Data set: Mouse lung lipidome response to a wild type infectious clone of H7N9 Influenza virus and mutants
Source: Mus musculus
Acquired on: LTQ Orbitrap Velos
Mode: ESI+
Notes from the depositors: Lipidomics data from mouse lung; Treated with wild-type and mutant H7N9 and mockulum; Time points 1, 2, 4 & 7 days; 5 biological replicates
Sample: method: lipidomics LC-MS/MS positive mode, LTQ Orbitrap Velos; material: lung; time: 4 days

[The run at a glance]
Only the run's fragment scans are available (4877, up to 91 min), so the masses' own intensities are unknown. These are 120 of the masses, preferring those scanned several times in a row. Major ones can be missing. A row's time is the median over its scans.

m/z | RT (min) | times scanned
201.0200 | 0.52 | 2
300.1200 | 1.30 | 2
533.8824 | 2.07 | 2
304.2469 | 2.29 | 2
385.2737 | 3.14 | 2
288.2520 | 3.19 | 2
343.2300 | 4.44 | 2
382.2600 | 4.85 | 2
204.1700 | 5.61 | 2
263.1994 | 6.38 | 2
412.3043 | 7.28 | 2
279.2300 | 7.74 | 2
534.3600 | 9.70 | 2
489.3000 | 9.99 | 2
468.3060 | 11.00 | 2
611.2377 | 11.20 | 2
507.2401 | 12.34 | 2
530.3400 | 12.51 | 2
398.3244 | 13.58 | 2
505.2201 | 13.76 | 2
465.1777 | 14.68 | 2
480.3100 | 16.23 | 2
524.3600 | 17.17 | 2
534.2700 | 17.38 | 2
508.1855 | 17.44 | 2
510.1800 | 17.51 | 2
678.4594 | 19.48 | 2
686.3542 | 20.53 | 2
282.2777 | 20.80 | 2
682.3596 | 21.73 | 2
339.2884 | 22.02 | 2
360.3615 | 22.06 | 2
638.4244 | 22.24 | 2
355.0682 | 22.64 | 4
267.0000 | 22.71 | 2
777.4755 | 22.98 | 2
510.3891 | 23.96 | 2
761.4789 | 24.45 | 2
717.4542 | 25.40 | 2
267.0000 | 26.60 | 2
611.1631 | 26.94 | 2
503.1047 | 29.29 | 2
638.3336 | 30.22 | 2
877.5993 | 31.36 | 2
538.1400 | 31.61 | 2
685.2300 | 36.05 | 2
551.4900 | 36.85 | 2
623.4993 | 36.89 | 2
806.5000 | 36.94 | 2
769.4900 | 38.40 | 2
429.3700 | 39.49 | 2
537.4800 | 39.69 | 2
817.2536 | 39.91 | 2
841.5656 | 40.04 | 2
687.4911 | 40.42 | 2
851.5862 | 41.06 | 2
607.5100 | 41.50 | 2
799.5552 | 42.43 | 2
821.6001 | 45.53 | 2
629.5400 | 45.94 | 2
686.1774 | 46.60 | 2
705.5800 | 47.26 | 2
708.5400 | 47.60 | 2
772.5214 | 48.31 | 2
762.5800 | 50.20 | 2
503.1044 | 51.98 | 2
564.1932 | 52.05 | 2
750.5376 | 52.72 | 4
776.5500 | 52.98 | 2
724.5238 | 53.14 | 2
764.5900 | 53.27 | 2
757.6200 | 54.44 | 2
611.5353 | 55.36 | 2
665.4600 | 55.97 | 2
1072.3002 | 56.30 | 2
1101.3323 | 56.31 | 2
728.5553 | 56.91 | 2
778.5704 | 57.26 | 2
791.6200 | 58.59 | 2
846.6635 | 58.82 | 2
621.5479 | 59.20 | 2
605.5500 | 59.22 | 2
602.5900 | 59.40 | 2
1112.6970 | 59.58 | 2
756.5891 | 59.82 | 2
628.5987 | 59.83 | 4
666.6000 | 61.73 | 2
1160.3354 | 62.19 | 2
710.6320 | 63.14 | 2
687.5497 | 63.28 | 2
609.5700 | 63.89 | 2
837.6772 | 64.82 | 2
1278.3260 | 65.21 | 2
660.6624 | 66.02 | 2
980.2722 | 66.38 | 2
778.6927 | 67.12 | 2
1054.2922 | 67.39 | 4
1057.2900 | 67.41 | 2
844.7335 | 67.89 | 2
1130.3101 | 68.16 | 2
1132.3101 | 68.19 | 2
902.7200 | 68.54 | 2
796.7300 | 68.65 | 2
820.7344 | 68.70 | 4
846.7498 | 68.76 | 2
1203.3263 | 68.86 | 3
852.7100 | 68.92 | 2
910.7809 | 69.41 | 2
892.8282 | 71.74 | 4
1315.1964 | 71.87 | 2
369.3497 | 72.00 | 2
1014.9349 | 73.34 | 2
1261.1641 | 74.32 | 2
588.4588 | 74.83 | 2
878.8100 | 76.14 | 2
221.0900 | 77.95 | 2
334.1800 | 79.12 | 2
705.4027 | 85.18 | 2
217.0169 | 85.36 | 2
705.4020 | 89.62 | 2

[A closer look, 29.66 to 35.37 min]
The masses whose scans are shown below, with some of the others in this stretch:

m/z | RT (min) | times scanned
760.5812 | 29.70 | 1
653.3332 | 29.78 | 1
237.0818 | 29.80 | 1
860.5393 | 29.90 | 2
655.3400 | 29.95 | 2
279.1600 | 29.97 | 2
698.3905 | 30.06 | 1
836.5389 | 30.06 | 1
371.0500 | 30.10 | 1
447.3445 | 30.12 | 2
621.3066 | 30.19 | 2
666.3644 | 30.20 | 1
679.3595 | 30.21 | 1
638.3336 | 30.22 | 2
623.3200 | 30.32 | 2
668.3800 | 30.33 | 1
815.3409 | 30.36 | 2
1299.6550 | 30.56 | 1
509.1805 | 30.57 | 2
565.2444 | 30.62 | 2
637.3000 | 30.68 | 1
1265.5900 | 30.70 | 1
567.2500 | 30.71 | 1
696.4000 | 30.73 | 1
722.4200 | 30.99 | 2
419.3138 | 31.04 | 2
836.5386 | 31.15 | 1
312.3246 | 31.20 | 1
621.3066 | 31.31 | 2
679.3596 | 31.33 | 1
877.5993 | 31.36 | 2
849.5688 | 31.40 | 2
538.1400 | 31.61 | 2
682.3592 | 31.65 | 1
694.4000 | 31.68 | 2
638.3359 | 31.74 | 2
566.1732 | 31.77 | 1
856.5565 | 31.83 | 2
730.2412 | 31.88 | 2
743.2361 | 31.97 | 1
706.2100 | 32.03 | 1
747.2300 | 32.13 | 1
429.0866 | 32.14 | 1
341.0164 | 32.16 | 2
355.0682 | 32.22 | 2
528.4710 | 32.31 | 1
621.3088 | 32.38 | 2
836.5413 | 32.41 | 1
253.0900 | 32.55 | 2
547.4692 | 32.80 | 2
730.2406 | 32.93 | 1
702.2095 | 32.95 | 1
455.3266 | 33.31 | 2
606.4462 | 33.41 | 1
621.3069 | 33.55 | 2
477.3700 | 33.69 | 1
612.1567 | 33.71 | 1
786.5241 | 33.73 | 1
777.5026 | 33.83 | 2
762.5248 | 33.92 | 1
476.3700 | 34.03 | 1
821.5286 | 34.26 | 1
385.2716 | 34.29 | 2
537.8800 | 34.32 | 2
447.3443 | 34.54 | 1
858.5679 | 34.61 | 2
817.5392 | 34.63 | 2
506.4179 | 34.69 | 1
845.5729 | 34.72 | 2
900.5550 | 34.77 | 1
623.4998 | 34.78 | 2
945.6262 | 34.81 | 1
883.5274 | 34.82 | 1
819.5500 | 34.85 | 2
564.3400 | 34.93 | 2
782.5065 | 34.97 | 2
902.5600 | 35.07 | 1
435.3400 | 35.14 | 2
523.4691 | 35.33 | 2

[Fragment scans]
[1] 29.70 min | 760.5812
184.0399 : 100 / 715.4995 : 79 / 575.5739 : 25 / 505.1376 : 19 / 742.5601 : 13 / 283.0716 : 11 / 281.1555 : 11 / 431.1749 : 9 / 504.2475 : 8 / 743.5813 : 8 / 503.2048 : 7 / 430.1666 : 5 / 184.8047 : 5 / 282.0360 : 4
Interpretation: Ion formula C42H83NO8P+; adduct and structure open.

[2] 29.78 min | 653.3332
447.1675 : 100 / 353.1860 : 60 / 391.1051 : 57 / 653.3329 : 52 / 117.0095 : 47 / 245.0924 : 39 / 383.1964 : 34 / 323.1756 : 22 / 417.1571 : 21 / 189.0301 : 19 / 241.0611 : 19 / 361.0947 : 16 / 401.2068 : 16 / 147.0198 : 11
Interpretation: Tentative composition C34H55O8P2+. Estimated probability 0.57.
Peak assignments: 147.0198 = C5H8O3P+ | 189.0301 = C7H10O4P+ | 241.0611 = C11H14O4P+ | 245.0924 = C11H18O4P+ | 323.1756 = C18H28O3P+ | 353.1860 = C19H30O4P+ | 361.0947 = C15H23O6P2+ | 383.1964 = C20H32O5P+ | 391.1051 = C16H25O7P2+ | 417.1571 = C19H31O6P2+ | 447.1675 = C20H33O7P2+ | 653.3329 = precursor

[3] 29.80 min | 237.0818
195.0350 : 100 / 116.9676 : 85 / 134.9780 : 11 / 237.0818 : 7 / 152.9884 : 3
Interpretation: Likely inorganic or metal-containing ion. Estimated probability 0.93.

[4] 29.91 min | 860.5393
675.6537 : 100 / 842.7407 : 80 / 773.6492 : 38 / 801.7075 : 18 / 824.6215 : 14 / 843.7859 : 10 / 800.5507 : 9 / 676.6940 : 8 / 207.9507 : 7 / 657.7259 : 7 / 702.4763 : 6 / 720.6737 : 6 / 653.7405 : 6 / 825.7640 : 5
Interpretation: Tentative composition C48H79NO10P+. Some main peaks are unassigned, so the spectrum may be mixed.

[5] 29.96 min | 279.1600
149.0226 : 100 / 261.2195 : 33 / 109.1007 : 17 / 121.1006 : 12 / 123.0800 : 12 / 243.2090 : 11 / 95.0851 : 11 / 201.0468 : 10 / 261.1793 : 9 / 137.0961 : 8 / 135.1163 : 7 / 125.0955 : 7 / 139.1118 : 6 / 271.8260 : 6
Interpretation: Fragments with one fitting formula: 139.1118 C9H15O+, 137.0961 C9H13O+, 135.1163 C10H15+, 125.0955 C8H13O+, 123.0800 C8H11O+, 121.1006 C9H13+, 109.1007 C8H13+, 95.0851 C7H11+. Formula: undetermined. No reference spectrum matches.

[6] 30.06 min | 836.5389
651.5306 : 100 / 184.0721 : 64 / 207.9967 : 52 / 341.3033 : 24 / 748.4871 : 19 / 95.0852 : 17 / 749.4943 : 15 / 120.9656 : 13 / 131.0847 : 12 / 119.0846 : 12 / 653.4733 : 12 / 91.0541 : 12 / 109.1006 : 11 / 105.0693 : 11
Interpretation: Fragments are those of a phosphatidylserine. Mass fits PS 40:6, C46H78NO10P, as [M+H]+.
Peak assignments: 91.0541 = C7H7+ | 95.0852 = C7H11+ | 105.0693 = C8H9+ | 109.1006 = C8H13+ | 119.0846 = C9H11+ | 131.0847 = C10H11+ | 341.3033 = C21H41O3+ | 748.4871 = C42H71NO8P+ loss of C4H8O2

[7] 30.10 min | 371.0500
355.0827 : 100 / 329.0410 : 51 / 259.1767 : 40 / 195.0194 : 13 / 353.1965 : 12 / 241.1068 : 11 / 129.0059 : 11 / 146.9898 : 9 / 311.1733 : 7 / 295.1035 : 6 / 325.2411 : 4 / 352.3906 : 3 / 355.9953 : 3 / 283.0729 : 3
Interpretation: Precursor loses C2H2O to 329.0410, C6H8O6 to 195.0194. Formula: undetermined. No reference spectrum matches.

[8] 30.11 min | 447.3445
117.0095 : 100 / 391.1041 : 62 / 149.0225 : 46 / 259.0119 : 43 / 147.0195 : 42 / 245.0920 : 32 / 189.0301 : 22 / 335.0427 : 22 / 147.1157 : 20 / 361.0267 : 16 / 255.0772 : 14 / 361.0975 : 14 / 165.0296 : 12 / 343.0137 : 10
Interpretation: Tentative composition C28H47O4+. This ion alone may not settle the call.

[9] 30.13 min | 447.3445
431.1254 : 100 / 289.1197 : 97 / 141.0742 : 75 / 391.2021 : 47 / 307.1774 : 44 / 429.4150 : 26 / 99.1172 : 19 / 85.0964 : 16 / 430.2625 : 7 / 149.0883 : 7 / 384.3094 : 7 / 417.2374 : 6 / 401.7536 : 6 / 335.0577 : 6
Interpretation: Tentative composition C28H47O4+. Some main peaks are unassigned, so the spectrum may be mixed.

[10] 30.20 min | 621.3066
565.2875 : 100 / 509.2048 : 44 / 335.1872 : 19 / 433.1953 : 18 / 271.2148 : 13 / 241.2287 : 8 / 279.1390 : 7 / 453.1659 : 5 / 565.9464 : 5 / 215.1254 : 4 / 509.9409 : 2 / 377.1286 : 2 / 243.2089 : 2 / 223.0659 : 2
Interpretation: Ion formula C33H51O7P2+; adduct and structure open. A better scan would help confirm this.

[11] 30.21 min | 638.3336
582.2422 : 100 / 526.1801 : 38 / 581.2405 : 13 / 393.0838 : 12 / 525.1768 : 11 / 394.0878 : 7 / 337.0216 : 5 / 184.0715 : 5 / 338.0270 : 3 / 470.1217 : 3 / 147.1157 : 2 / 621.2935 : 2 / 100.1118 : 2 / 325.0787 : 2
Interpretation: Tentative composition C33H54NO7P2+. This ion alone may not settle the call. Some main peaks are unassigned, so the spectrum may be mixed.

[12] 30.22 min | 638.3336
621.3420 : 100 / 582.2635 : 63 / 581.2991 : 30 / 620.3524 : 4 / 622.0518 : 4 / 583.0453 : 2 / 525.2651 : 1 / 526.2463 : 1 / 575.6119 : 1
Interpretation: Tentative composition C33H54NO7P2+. This ion alone may not settle the call. Some main peaks are unassigned, so the spectrum may be mixed.

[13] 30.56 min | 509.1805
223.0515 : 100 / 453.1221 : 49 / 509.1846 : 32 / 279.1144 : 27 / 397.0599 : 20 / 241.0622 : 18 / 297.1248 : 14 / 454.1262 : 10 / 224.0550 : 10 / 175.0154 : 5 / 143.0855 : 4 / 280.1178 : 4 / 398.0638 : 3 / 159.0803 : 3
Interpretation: Likely metal adduct ion. Estimated probability 0.66.

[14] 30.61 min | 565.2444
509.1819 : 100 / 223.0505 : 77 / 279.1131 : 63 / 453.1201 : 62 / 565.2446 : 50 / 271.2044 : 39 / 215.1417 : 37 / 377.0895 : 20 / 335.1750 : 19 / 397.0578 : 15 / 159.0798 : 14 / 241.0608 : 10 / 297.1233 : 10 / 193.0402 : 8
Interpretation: Tentative composition C29H43O7P2+. Estimated probability 0.58.
Peak assignments: 159.0798 = C11H11O+ | 215.1417 = C15H19O+ | 223.0505 = C11H12O3P+ | 241.0608 = C11H14O4P+ | 271.2044 = C19H27O+ | 279.1131 = C15H20O3P+ | 297.1233 = C15H22O4P+ | 335.1750 = C19H28O3P+ | 377.0895 = C15H23O7P2+ loss of C14H20 | 397.0578 = C17H19O7P2+ loss of C12H24 | 453.1201 = C21H27O7P2+ loss of C8H16 | 509.1819 = C25H35O7P2+ loss of C4H8 | 565.2446 = precursor

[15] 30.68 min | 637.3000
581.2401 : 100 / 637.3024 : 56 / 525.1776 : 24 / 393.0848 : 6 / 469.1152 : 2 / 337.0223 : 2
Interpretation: Precursor loses C4H8 to 581.2401. Ranked ion formulas (unconfirmed): C33H49O10S+, score 0.56; C27H50NaO15+, score 0.43. The first would be C33H48O10S as [M+H]+. If C33H49O10S+: fragment formulas: 581.2401 C29H41O10S+, 525.1776 C25H33O10S+, 393.0848 C15H21O10S+. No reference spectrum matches.

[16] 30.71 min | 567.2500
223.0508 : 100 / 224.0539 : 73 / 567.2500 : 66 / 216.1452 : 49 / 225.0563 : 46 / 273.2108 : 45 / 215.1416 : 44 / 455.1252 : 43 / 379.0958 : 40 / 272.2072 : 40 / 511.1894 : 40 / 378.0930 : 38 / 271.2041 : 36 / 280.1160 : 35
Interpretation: Precursor loses C4H8 to 511.1894. Formula: undetermined. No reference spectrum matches.

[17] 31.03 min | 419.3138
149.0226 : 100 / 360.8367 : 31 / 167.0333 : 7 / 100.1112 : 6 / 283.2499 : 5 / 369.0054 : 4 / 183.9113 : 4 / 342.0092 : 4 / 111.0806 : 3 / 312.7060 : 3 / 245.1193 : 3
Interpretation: Ion C26H43O4+, likely [M+H]+ of C26H42O4; structure open. Estimated probability 0.93. Likely class: Benzene and substituted derivatives.
Candidates for C26H42O4 [M+H]+, with the chance of each: Diisononyl phthalate, CC(C)CCCCCCOC(=O)c1ccccc1C(=O)OCCCCCCC(C)C 29% | Octyl decyl phthalate, CCCCCCCCCCOC(=O)c1ccccc1C(=O)OCCCCCCCC 6% | Dinonyl phthalate, CCCCCCCCCOC(=O)c1ccccc1C(=O)OCCCCCCCCC 5% | something else 60%
Peak assignments: 149.0226 = C8H5O3+ | 167.0333 = C8H7O4+

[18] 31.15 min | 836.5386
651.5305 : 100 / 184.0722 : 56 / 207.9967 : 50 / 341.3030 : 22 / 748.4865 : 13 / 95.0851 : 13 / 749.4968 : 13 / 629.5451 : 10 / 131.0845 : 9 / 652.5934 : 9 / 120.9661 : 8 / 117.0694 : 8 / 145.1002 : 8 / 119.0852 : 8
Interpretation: [M+H]+ of PS 40:6, C46H78NO10P (rule-based lipid annotation). Sum composition; the individual chains are not resolved.
Peak assignments: 95.0851 = C7H11+ | 117.0694 = C9H9+ | 119.0852 = C9H11+ | 131.0845 = C10H11+ | 145.1002 = C11H13+ | 341.3030 = C21H41O3+ | 629.5451 = C41H73O4+ | 748.4865 = C42H71NO8P+ loss of C4H8O2

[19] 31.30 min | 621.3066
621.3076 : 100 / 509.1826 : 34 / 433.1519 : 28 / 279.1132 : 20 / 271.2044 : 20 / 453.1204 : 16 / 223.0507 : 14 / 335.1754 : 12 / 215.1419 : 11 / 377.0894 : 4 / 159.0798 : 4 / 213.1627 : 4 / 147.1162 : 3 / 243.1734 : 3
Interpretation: Ion C33H51O7P2+, likely [M+H]+ of C33H50O7P2; structure open. Estimated probability 0.96. Likely class: Benzene and substituted derivatives.
Peak assignments: 147.1162 = C11H15+ | 159.0798 = C11H11O+ | 213.1627 = C16H21+ | 215.1419 = C15H19O+ | 223.0507 = C11H12O3P+ | 243.1734 = C17H23O+ | 271.2044 = C19H27O+ | 279.1132 = C15H20O3P+ | 335.1754 = C19H28O3P+ | 377.0894 = C15H23O7P2+ | 433.1519 = C19H31O7P2+ loss of C14H20 | 453.1204 = C21H27O7P2+ loss of C12H24 | 509.1826 = C25H35O7P2+ loss of C8H16 | 621.3076 = precursor

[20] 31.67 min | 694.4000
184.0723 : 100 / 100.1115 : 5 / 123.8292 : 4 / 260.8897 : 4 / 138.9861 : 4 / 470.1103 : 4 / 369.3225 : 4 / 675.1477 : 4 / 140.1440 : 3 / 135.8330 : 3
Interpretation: Fragments with one fitting formula: 100.1115 C6H14N+. Ranked ion formulas (unconfirmed): C37H57N3NaO8+, score 0.17. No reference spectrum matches.

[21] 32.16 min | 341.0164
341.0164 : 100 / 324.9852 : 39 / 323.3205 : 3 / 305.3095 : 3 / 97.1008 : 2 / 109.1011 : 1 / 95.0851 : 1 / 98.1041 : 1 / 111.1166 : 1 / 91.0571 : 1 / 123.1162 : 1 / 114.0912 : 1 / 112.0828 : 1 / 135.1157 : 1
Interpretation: Ranked ion formulas (unconfirmed): C10H15O9P2+, score 0.33. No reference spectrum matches.

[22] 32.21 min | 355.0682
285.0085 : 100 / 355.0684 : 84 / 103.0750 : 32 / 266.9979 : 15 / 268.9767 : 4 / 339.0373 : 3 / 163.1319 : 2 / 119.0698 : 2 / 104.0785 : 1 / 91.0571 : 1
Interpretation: Likely siloxane background ion. Estimated probability 0.95.

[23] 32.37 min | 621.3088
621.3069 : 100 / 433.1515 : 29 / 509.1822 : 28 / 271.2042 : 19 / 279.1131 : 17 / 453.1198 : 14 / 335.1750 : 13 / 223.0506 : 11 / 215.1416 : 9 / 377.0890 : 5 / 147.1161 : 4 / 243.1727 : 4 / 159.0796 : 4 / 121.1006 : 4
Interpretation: Ion C33H51O7P2+, likely [M+H]+ of C33H50O7P2; structure open. Estimated probability 0.95. Likely class: Benzene and substituted derivatives.
Peak assignments: 121.1006 = C9H13+ | 147.1161 = C11H15+ | 159.0796 = C11H11O+ | 215.1416 = C15H19O+ | 223.0506 = C11H12O3P+ | 243.1727 = C17H23O+ | 271.2042 = C19H27O+ | 279.1131 = C15H20O3P+ | 335.1750 = C19H28O3P+ | 377.0890 = C15H23O7P2+ | 433.1515 = C19H31O7P2+ loss of C14H20 | 453.1198 = C21H27O7P2+ loss of C12H24 | 509.1822 = C25H35O7P2+ loss of C8H16 | 621.3069 = precursor

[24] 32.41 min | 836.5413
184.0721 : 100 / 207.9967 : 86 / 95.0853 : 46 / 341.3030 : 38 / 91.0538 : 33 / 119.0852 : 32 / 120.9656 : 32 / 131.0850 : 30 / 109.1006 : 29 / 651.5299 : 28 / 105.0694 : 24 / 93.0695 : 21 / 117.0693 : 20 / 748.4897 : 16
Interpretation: [M+H]+ of PS 40:6, C46H78NO10P. Estimated probability 0.95.
Peak assignments: 91.0538 = C7H7+ | 93.0695 = C7H9+ | 95.0853 = C7H11+ | 105.0694 = C8H9+ | 109.1006 = C8H13+ | 117.0693 = C9H9+ | 119.0852 = C9H11+ | 131.0850 = C10H11+ | 184.0721 = C5H15NO4P+ | 341.3030 = C21H41O3+ | 748.4897 = C42H71NO8P+ loss of C4H8O2

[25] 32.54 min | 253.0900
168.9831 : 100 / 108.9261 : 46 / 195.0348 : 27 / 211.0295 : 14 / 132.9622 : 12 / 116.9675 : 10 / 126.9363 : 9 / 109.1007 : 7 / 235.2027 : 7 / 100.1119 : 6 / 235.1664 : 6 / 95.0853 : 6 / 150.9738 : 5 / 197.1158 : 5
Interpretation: Fragments with one fitting formula: 109.1007 C8H13+, 95.0853 C7H11+. Formula: undetermined. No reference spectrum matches.

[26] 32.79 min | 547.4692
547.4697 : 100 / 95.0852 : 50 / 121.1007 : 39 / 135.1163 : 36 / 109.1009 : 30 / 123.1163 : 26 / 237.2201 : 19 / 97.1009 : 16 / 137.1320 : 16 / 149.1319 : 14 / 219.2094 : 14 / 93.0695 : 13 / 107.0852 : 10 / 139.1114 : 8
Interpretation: Ion formula C35H63O4+; adduct and structure open. Estimated probability 0.97. Likely class: Glycerolipids.
Peak assignments: 93.0695 = C7H9+ | 95.0852 = C7H11+ | 97.1009 = C7H13+ | 107.0852 = C8H11+ | 109.1009 = C8H13+ | 121.1007 = C9H13+ | 123.1163 = C9H15+ | 135.1163 = C10H15+ | 137.1320 = C10H17+ | 139.1114 = C9H15O+ | 149.1319 = C11H17+ | 219.2094 = C16H27+ | 237.2201 = C16H29O+ | 547.4697 = precursor

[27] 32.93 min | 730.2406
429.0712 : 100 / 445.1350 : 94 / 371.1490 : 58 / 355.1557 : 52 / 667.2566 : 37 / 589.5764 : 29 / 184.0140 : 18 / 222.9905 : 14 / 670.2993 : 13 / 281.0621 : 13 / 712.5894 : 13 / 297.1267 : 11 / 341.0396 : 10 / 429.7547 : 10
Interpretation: Ranked ion formulas (unconfirmed): C25H50NO19P2+, score 0.14. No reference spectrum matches.

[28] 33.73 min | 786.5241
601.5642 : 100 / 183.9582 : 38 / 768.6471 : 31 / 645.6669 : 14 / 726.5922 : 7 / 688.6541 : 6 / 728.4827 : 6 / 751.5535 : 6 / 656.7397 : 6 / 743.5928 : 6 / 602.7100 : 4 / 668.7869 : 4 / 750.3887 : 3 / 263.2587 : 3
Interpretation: Tentative composition C42H77NO10P+.

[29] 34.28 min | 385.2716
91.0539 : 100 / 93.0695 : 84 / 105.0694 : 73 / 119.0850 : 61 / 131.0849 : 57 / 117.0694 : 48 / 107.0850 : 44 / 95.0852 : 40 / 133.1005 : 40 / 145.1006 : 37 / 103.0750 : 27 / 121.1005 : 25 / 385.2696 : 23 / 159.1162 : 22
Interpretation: Ion formula C25H37O3+; adduct and structure open. Estimated probability 1.00.
Peak assignments: 91.0539 = C7H7+ | 93.0695 = C7H9+ | 95.0852 = C7H11+ | 103.0750 = C5H11O2+ | 105.0694 = C8H9+ | 107.0850 = C8H11+ | 117.0694 = C9H9+ | 119.0850 = C9H11+ | 121.1005 = C9H13+ | 131.0849 = C10H11+ | 133.1005 = C10H13+ | 145.1006 = C11H13+ | 159.1162 = C12H15+ | 385.2696 = precursor

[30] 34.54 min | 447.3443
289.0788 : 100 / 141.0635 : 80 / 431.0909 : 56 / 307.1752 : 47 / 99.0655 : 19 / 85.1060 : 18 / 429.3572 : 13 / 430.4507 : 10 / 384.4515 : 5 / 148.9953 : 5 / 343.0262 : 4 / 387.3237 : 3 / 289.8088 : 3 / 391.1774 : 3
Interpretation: Tentative composition C28H47O4+. Some main peaks are unassigned, so the spectrum may be mixed.

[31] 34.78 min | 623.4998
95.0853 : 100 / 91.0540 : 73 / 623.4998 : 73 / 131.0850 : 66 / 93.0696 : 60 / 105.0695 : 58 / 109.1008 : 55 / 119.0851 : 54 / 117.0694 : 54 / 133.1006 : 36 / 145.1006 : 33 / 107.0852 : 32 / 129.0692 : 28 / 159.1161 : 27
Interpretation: Ion formula C41H67O4+; adduct and structure open. Estimated probability 0.98. Likely class: Glycerolipids.
Peak assignments: 91.0540 = C7H7+ | 93.0696 = C7H9+ | 95.0853 = C7H11+ | 105.0695 = C8H9+ | 107.0852 = C8H11+ | 109.1008 = C8H13+ | 117.0694 = C9H9+ | 119.0851 = C9H11+ | 129.0692 = C10H9+ | 131.0850 = C10H11+ | 133.1006 = C10H13+ | 145.1006 = C11H13+ | 159.1161 = C12H15+ | 623.4998 = precursor

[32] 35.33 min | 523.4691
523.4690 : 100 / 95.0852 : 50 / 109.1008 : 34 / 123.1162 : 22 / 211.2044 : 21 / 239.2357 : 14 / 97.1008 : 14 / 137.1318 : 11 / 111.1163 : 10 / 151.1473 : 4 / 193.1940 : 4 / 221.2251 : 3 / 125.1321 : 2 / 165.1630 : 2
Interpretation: Ion formula C33H63O4+; adduct and structure open. Estimated probability 0.96. Likely class: Glycerolipids.
Peak assignments: 95.0852 = C7H11+ | 97.1008 = C7H13+ | 109.1008 = C8H13+ | 111.1163 = C8H15+ | 123.1162 = C9H15+ | 125.1321 = C9H17+ | 137.1318 = C10H17+ | 151.1473 = C11H19+ | 193.1940 = C14H25+ | 211.2044 = C14H27O+ | 221.2251 = C16H29+ | 239.2357 = C16H31O+ | 523.4690 = precursor

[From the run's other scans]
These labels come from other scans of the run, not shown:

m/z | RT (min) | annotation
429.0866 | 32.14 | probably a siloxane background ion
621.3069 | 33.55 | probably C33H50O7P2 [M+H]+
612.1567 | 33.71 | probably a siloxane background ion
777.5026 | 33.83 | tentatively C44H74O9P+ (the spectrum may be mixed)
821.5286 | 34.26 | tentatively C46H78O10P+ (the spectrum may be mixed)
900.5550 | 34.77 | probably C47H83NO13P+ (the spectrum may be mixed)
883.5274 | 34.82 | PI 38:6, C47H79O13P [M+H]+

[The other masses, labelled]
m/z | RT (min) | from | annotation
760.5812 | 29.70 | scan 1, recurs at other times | probably C42H83NO8P+ (perhaps background, or a peak's tail)
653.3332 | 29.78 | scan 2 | tentatively C34H55O8P2+
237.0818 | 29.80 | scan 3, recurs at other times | probably an inorganic or metal-containing ion (perhaps background, or a peak's tail)
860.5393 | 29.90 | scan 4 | tentatively C48H79NO10P+ (the spectrum may be mixed)
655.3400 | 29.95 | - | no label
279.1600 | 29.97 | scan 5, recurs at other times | no label (perhaps background, or a peak's tail)
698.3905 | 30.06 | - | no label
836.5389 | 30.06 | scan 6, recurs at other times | PS 40:6, C46H78NO10P [M+H]+ (perhaps background, or a peak's tail)
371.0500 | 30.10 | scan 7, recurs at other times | no label (perhaps background, or a peak's tail)
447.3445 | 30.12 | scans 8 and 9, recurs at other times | tentatively C28H47O4+ (perhaps background, or a peak's tail)
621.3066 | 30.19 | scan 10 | probably C33H51O7P2+
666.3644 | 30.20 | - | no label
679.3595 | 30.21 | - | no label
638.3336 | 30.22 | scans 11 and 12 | tentatively C33H54NO7P2+ (the spectrum may be mixed)
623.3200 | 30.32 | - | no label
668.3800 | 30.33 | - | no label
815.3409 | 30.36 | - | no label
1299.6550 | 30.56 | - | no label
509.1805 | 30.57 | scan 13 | probably a metal adduct ion
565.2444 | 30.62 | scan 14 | tentatively C29H43O7P2+
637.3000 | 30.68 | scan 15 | no label
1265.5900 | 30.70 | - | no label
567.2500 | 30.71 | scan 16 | no label
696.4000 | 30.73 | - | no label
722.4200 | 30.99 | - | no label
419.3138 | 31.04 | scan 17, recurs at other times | probably C26H42O4 [M+H]+ (perhaps background, or a peak's tail)
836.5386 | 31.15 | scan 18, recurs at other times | PS 40:6, C46H78NO10P [M+H]+ (perhaps background, or a peak's tail)
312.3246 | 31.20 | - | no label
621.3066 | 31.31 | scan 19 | probably C33H50O7P2 [M+H]+
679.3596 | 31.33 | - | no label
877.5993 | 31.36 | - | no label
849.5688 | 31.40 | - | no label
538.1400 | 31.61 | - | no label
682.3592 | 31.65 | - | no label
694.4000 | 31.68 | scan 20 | no label
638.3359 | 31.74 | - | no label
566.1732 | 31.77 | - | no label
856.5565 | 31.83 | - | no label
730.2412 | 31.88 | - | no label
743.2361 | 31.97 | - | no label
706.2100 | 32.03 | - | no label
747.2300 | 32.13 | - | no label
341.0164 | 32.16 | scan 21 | no label
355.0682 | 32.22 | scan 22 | probably a siloxane background ion
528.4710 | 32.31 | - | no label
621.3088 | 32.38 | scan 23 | probably C33H50O7P2 [M+H]+
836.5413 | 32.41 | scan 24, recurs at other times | PS 40:6, C46H78NO10P [M+H]+ (perhaps background, or a peak's tail)
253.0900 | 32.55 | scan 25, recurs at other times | no label (perhaps background, or a peak's tail)
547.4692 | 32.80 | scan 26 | C35H63O4+
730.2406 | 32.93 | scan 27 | no label
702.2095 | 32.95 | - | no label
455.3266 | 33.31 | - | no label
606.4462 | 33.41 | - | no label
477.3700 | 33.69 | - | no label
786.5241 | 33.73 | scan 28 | tentatively C42H77NO10P+
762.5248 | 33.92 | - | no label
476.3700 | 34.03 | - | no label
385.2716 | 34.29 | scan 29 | C25H37O3+
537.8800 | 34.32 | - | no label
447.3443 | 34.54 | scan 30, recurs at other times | tentatively C28H47O4+ (the spectrum may be mixed) (perhaps background, or a peak's tail)
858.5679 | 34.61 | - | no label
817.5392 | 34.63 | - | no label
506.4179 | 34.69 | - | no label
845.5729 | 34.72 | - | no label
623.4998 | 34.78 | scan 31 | C41H67O4+
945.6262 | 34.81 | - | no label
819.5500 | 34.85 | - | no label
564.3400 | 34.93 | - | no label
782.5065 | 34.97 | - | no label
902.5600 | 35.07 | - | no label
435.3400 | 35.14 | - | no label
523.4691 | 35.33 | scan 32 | C33H63O4+